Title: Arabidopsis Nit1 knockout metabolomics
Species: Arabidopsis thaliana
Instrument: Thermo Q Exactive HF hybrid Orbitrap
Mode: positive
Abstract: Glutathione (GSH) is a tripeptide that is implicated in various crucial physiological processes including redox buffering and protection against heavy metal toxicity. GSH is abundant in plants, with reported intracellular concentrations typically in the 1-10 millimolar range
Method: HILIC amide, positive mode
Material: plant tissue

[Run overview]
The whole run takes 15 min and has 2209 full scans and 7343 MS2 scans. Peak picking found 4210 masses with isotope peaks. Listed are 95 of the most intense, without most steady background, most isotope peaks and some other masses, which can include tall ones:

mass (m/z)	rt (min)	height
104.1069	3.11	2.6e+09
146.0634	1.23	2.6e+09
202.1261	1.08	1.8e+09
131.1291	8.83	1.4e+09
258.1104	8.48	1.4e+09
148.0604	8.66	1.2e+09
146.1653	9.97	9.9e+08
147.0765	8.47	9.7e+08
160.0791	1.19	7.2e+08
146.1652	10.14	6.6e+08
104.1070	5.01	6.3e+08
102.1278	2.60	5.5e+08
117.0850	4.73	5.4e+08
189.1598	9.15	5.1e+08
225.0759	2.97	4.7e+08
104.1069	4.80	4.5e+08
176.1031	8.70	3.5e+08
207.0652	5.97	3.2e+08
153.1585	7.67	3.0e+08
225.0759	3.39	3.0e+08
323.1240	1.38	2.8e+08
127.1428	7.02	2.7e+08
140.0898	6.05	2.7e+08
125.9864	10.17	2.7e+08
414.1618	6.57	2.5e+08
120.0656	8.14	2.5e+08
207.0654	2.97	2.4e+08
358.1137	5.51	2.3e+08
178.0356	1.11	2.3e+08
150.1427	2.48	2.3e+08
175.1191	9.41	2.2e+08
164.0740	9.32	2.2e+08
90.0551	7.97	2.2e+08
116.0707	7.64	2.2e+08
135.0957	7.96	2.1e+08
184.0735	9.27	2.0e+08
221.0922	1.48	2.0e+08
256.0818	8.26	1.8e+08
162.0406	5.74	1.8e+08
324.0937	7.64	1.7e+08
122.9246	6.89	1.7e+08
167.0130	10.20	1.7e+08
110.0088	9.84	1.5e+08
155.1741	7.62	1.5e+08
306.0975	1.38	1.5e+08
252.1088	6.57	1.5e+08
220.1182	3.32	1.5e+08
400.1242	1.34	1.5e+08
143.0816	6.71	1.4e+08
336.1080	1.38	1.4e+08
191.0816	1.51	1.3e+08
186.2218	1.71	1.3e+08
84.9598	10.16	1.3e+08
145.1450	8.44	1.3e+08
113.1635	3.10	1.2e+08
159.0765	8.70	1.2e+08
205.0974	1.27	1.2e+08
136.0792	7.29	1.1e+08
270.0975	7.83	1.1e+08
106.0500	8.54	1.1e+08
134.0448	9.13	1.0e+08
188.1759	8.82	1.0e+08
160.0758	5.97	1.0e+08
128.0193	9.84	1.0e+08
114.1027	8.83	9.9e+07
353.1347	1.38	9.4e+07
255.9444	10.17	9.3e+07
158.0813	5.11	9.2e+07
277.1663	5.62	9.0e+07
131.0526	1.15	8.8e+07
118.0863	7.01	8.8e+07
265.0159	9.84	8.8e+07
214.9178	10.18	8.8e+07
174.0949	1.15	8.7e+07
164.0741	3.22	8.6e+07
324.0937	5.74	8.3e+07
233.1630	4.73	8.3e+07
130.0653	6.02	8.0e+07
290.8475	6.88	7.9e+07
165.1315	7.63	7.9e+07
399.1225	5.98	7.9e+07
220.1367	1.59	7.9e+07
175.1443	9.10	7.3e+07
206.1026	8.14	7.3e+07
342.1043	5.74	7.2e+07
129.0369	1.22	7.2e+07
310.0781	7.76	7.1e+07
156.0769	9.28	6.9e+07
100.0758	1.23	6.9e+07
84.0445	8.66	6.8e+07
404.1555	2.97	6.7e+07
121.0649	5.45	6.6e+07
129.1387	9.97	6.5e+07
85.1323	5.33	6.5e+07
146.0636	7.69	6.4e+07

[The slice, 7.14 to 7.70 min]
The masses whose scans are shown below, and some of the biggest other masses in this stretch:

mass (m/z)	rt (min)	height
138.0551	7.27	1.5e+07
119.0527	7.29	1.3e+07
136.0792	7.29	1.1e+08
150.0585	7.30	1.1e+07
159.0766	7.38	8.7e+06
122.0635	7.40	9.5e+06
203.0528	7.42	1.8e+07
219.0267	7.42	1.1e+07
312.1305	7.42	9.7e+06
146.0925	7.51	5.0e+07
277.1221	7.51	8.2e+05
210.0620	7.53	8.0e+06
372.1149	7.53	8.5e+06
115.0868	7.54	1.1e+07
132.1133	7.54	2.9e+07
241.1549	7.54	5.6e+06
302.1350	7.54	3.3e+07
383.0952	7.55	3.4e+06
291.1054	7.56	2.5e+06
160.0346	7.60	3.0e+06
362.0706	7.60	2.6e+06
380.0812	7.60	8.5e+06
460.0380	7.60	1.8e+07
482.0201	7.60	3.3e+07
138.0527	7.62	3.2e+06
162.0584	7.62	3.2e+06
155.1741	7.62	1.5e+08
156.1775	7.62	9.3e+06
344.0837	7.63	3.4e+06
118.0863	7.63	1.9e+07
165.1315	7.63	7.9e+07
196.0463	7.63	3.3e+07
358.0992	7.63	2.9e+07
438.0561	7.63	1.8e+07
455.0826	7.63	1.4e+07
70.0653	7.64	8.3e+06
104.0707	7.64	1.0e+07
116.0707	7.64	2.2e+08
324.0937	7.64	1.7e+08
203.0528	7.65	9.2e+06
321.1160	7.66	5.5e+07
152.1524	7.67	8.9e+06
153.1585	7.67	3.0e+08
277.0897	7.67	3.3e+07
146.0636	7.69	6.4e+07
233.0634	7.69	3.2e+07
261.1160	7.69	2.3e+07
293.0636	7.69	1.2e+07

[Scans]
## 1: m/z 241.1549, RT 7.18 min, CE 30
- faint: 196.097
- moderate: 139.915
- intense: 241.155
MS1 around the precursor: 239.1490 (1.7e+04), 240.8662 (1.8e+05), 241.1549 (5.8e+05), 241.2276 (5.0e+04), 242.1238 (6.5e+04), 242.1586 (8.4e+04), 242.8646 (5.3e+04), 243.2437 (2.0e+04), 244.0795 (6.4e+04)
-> The ion is C12H21N2O3+. A better scan would help confirm this.

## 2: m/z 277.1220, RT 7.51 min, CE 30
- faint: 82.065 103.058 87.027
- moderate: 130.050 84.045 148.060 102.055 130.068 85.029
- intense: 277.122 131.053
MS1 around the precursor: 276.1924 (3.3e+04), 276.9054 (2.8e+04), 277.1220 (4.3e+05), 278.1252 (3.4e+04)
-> C11H21N2O4S+; most likely C11H20N2O4S as [M+H]+. No structure assigned. Class: Carboxylic acids and derivatives.
Assigned peaks:
  82.065 C5H8N+ (loss of C6H13NO4S)
  84.045 C4H6NO+ (loss of C7H15NO3S)
  85.029 C4H5O2+ (loss of C7H16N2O2S)
  87.027 C4H7S+ (loss of C7H14N2O4)
  102.055 C4H8NO2+ (loss of C7H13NO2S)
  130.050 C5H8NO3+ (loss of C6H13NOS)
  130.068 C6H12NS+ (loss of C5H9NO4)
  131.053 C6H11OS+ (loss of C5H10N2O3)
  148.060 C5H10NO4+ (loss of C6H11NS)
  277.122 C11H21N2O4S+ (precursor)

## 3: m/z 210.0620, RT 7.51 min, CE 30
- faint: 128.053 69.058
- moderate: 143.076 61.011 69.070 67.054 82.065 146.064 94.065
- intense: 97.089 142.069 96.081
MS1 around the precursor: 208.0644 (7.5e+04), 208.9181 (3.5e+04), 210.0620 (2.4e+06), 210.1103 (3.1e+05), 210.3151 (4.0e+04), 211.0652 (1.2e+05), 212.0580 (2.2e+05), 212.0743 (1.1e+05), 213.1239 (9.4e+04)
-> The ion is best explained as C7H16NO2S2+.
Assigned peaks:
  61.011 C2H5S+ (loss of C5H11NO2S)
  67.054 C5H7+
  69.070 C5H9+ (loss of C2H7NO2S2)
  82.065 C5H8N+
  94.065 C6H8N+
  96.081 C6H10N+
  128.053 C6H10NS+
  142.069 C7H12NS+
  146.064 C6H12NOS+ (loss of CH4OS)

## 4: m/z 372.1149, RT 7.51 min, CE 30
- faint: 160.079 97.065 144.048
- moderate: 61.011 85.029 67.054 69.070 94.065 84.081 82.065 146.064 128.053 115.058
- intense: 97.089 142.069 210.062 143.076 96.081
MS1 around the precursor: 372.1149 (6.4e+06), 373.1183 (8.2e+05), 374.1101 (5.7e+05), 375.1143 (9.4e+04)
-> C13H26NO7S2+; most likely C13H25NO7S2 as [M+H]+. No structure assigned. Class: Organooxygen compounds.
Assigned peaks:
  61.011 C2H5S+
  67.054 C5H7+
  69.070 C5H9+
  82.065 C5H8N+
  84.081 C5H10N+
  85.029 C4H5O2+
  94.065 C6H8N+
  96.081 C6H10N+
  97.065 C6H9O+
  115.058 C6H11S+
  128.053 C6H10NS+
  142.069 C7H12NS+
  144.048 C6H10NOS+
  146.064 C6H12NOS+
  160.079 C7H14NOS+
  210.062 C7H16NO2S2+ (loss of C6H10O5)

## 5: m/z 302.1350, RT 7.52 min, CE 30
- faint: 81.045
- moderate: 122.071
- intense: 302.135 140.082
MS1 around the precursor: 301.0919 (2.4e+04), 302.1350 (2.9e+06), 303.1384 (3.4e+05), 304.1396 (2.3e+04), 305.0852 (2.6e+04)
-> C12H20N3O6+; most likely C12H19N3O6 as [M+H]+. No structure assigned. Class: Organooxygen compounds.
Assigned peaks:
  81.045 C4H5N2+
  122.071 C6H8N3+ (loss of C6H12O6)
  140.082 C6H10N3O+ (loss of C6H10O5)
  302.135 C12H20N3O6+ (precursor)
Ranked candidates for C12H19N3O6 [M+H]+:
  Cc1ncc(COC2OC(CO)C(O)C(O)C2O)c(N)n1 (in silico) 0.16
  other 0.84

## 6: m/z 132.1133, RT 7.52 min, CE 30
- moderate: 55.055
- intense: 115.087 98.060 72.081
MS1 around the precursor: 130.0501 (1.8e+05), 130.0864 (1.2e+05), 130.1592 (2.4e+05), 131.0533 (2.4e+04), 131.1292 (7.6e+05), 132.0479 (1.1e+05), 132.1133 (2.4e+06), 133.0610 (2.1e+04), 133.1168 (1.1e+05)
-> [M+H]+ of C5H13N3O; best candidate, uncertain: N-carbamoylputrescine, NCCCCNC(N)=O. Class: Carboximidic acids and derivatives.
Assigned peaks:
  55.055 C4H7+ (loss of CH7N3O)
  72.081 C4H10N+ (loss of CH4N2O)
  115.087 C5H11N2O+ (loss of NH3)
Ranked candidates for C5H13N3O [M+H]+:
  N-carbamoylputrescine, NCCCCNC(N)=O 0.69
  other 0.31

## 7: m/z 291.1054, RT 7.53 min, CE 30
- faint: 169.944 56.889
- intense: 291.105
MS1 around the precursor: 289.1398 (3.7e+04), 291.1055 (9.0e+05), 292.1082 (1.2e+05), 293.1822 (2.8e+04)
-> The ion is C10H20NaO8+. Another ion of the same compound would help confirm this.

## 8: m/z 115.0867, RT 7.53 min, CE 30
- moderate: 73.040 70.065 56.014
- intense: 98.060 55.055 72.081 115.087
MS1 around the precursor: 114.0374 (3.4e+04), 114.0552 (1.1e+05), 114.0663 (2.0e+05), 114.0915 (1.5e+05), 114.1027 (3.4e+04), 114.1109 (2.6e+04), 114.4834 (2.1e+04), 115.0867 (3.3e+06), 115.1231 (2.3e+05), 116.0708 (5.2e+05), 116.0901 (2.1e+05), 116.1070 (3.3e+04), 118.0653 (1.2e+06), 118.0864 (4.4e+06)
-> Comes out with scan 6, and together they fit one molecule, C5H13N3O, as [M+H]+ there and [M+H-NH3]+ here. That would make the ion C5H11N2O+.
Assigned peaks:
  55.055 C4H7+ (loss of CH4N2O)
  56.014 C2H2NO+ (loss of C3H9N)
  70.065 C4H8N+ (loss of CH3NO)
  72.081 C4H10N+ (loss of HNCO)
  73.040 C2H5N2O+ (loss of C3H6)
  98.060 C5H8NO+ (loss of NH3)
  115.087 C5H11N2O+ (precursor)

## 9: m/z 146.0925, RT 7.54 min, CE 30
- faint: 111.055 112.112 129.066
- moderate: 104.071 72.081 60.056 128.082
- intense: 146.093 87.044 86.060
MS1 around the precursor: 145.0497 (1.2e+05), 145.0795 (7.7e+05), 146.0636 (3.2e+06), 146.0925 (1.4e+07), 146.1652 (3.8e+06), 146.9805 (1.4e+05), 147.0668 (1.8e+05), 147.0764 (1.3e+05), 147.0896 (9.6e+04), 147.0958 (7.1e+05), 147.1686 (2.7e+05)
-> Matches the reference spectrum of 4-guanidinobutanoic acid. Formula C5H11N3O2, ion [M+H]+, structure NC(N)=NCCCC(=O)O. Belongs to Organic acids and derivatives / Carboxylic acids and derivatives.
Assigned peaks:
  72.081 C4H10N+ (loss of CH2N2O2)
  86.060 C4H8NO+ (loss of CH4N2O)
  87.044 C4H7O2+ (loss of CH5N3)
  104.071 C4H10NO2+ (loss of CH2N2)
  111.055 C5H7N2O+ (loss of H2O + NH3)
  128.082 C5H10N3O+ (loss of H2O)
  129.066 C5H9N2O2+ (loss of NH3)
  146.093 C5H12N3O2+ (precursor)

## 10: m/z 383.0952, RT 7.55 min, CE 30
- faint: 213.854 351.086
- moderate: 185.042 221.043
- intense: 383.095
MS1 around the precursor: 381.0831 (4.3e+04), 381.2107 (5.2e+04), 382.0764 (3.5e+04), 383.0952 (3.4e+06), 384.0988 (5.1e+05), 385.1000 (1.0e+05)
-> The ion is C15H20NaO10+.
Assigned peaks:
  185.042 C6H10NaO5+ (loss of C9H10O5)
  221.043 C9H10NaO5+ (loss of C6H10O5)
  383.095 C15H20NaO10+ (precursor)

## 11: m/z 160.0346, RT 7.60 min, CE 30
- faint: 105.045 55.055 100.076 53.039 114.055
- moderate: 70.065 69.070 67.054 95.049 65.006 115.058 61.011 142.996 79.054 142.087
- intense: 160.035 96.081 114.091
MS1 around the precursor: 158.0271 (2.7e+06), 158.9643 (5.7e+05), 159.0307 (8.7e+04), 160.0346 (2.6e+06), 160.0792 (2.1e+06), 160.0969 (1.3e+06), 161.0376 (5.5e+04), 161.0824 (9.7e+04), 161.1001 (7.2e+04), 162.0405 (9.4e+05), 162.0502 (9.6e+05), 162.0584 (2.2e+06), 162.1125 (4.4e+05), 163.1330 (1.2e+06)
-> Formula: undetermined. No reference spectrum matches. The spectrum may be mixed.

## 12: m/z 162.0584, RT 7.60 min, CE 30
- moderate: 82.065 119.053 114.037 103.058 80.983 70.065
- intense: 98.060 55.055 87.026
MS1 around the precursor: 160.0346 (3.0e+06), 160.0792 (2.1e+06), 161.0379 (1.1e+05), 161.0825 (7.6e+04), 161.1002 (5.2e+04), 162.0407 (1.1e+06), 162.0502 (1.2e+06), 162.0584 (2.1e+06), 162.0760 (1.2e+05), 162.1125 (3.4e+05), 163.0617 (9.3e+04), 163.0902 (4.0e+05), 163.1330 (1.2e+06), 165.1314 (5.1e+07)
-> C6H12NO2S+; most likely C6H11NO2S as [M+H]+. No structure assigned. The spectrum may be mixed.
Assigned peaks:
  55.055 C4H7+ (loss of C2H5NO2S)
  70.065 C4H8N+ (loss of C2H4O2S)
  82.065 C5H8N+ (loss of CH4O2S)
  87.026 C4H7S+ (loss of C2H5NO2)
  98.060 C5H8NO+ (loss of CH4OS)
  103.058 C5H11S+ (loss of CHNO2)
  114.037 C5H8NS+ (loss of CH4O2)
  119.053 C5H11OS+ (loss of HNCO)

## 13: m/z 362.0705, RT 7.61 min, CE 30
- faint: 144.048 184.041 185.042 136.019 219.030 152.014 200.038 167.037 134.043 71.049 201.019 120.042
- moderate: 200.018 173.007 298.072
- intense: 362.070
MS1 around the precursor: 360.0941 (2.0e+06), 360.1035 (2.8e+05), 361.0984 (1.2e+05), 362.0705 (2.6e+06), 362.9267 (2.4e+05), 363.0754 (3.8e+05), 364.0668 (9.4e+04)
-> C12H21NNaO6S2+; most likely C12H21NO6S2 as [M+Na]+. No structure assigned. Class: Organooxygen compounds.
Assigned peaks:
  71.049 C4H7O+
  120.042 C5H7NNaO+
  136.019 C5H7NNaS+
  144.048 C6H10NOS+
  184.041 C6H11NNaO2S+ (loss of C6H10O4S)
  200.018 C6H11NNaOS2+ (loss of C6H10O5)
  200.038 C8H10NO3S+
  219.030 C6H12NaO5S+ (loss of C6H9NOS)
  298.072 C11H17NNaO5S+ (loss of CH4OS)
  362.070 C12H21NNaO6S2+ (precursor)
Ranked candidates for C12H21NO6S2 [M+Na]+:
  C[S+]([O-])C=CCCC(=N)SC1OC(CO)C(O)C(O)C1O (in silico) 0.16
  CSC=CCCC(=NO)SC1OC(CO)C(O)C(O)C1O 0.07
  other 0.77

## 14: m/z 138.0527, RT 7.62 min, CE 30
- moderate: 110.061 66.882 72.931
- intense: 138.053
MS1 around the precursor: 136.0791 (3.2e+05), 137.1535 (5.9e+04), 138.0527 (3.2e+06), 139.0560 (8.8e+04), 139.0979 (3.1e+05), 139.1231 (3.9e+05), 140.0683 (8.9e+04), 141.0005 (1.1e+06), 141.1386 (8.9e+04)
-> The ion is C5H9NNaO2+. Another ion of the same compound would help confirm this.

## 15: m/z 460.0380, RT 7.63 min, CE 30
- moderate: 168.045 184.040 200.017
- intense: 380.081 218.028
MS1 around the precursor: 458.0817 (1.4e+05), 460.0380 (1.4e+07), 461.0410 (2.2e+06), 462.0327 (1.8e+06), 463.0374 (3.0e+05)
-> [M+Na]+ of C12H23NO10S3, probably Glucoraphanin, C[S+]([O-])CCCCC(=NOS(=O)(=O)O)SC1OC(CO)C(O)C(O)C1O. Class: Organooxygen compounds.
Assigned peaks:
  380.081 C12H23NNaO7S2+ (loss of SO3)
Ranked candidates for C12H23NO10S3 [M+Na]+:
  Glucoraphanin, C[S+]([O-])CCCCC(=NOS(=O)(=O)O)SC1OC(CO)C(O)C(O)C1O 0.82
  other 0.18

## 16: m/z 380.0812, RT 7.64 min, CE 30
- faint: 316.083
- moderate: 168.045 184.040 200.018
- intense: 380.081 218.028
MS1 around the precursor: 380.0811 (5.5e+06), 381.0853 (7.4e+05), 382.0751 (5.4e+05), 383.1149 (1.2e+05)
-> Comes out with scan 15, which has this ion among its fragments, so it may be a piece formed before the scan. Without that clue: C12H23NNaO7S2+; most likely C12H23NO7S2 as [M+Na]+. No structure assigned. Class: Organooxygen compounds.
Assigned peaks:
  184.040 C6H11NNaO2S+ (loss of C6H12O5S)
  200.018 C6H11NNaOS2+ (loss of C6H12O6)
  218.028 C6H13NNaO2S2+ (loss of C6H10O5)
  316.083 C11H19NNaO6S+ (loss of CH4OS)
  380.081 C12H23NNaO7S2+ (precursor)
Ranked candidates for C12H23NO7S2 [M+Na]+:
  CS(=O)CCCCC(=NO)SC1OC(CO)C(O)C(O)C1O 0.47
  other 0.53

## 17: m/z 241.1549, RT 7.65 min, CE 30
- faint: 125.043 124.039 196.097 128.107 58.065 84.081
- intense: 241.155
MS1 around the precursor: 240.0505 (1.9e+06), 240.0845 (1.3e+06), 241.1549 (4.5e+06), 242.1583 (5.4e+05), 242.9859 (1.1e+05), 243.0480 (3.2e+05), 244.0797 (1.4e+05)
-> Ion formula probably C12H21N2O3+.
Assigned peaks:
  58.065 C3H8N+ (loss of C9H13NO3)
  84.081 C5H10N+ (loss of C7H11NO3)
  124.039 C6H6NO2+ (loss of C6H15NO)
  128.107 C7H14NO+ (loss of C5H7NO2)
  196.097 C10H14NO3+ (loss of C2H7N)
  241.155 C12H21N2O3+ (precursor)

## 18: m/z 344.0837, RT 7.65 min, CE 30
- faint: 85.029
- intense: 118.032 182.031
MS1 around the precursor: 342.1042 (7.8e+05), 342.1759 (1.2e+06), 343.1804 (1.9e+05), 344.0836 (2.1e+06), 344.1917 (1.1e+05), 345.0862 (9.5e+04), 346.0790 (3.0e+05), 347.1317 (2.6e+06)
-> [M+H]+ of C11H21NO7S2; best candidate, uncertain: desulfoglucoiberin, C[S+]([O-])CCCC(=NO)SC1OC(CO)C(O)C(O)C1O. Class: Organooxygen compounds.
Assigned peaks:
  85.029 C4H5O2+
  118.032 C4H8NOS+
  182.031 C5H12NO2S2+ (loss of C6H10O5)
Ranked candidates for C11H21NO7S2 [M+H]+:
  desulfoglucoiberin, C[S+]([O-])CCCC(=NO)SC1OC(CO)C(O)C(O)C1O 0.68
  other 0.32

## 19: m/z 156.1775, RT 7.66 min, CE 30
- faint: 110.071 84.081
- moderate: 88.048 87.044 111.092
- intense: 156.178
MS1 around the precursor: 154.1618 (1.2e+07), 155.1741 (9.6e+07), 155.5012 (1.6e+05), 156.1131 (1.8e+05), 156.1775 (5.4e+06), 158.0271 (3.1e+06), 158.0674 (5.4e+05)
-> Formula: undetermined. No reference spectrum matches.

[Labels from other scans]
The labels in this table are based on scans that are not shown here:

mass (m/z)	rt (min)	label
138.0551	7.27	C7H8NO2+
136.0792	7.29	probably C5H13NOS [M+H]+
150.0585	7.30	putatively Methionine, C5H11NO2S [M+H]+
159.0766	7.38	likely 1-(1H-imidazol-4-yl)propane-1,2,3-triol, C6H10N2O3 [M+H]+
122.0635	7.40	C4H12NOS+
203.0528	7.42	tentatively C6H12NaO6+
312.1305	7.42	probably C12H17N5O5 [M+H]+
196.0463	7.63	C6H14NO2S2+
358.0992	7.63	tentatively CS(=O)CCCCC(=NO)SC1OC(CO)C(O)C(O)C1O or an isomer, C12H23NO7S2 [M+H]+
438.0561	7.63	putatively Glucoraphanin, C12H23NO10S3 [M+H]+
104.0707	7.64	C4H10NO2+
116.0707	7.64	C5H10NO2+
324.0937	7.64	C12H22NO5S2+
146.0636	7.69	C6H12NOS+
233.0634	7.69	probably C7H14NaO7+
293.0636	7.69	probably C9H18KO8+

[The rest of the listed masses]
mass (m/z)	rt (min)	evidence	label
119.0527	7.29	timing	probably [M+H-NH3]+ of the molecule that gives 136.0792 (C5H13NOS)
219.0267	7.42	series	probably an ethoxylated polymer, one of a series 44.026 Da apart in neutral mass
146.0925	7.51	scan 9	putatively 4-guanidinobutanoic acid, C5H11N3O2 [M+H]+
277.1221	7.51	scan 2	probably C11H20N2O4S [M+H]+
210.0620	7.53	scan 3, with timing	C7H16NO2S2+, probably an in-source fragment of the molecule that gives 372.1149 (C13H25NO7S2)
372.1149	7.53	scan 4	probably C13H25NO7S2 [M+H]+
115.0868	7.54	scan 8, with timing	probably [M+H-NH3]+ of the molecule that gives 132.1133 (tentatively N-carbamoylputrescine)
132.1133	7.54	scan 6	tentatively N-carbamoylputrescine, C5H13N3O [M+H]+
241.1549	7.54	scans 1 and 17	probably C12H21N2O3+
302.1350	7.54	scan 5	probably C12H19N3O6 [M+H]+
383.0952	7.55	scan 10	C15H20NaO10+
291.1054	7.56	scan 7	probably C10H20NaO8+
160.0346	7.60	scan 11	no label
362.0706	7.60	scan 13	probably C12H21NO6S2 [M+Na]+
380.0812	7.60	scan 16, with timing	C12H23NNaO7S2+, probably an in-source fragment of the molecule that gives 460.0380 (likely Glucoraphanin)
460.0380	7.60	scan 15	likely Glucoraphanin, C12H23NO10S3 [M+Na]+
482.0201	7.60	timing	probably [M+2Na-H]+ of the molecule that gives 460.0380 (likely Glucoraphanin)
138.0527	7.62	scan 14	probably C5H9NNaO2+
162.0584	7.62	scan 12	probably C6H11NO2S [M+H]+ (the spectrum may be mixed)
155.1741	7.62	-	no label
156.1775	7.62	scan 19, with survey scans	probably an isotope peak of 155.1741
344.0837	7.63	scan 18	tentatively desulfoglucoiberin, C11H21NO7S2 [M+H]+
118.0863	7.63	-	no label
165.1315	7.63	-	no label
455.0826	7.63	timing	probably [M+NH4]+ of the molecule that gives 438.0561 (putatively Glucoraphanin)
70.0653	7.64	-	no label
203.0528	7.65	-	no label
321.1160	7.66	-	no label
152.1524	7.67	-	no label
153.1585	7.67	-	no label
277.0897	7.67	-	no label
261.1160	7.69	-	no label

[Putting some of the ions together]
- At 7.29 min, 2 masses probably come from one molecule, C5H13NOS: 136.0792 [M+H]+ and 119.0527 [M+H-NH3]+.
- At 7.53 min, 2 masses probably come from one molecule, C13H25NO7S2: 372.1149 [M+H]+ and 210.0620 fragment.
- At 7.54 min, 2 masses probably come from one molecule, tentatively N-carbamoylputrescine (C5H13N3O): 132.1133 [M+H]+ and 115.0868 [M+H-NH3]+.
- At 7.60 min, 3 masses probably come from one molecule, likely Glucoraphanin (C12H23NO10S3): 460.0380 [M+Na]+, 482.0201 [M+2Na-H]+ and 380.0812 fragment.
- At 7.63 min, 2 masses probably come from one molecule, putatively Glucoraphanin (C12H23NO10S3): 438.0561 [M+H]+ and 455.0826 [M+NH4]+.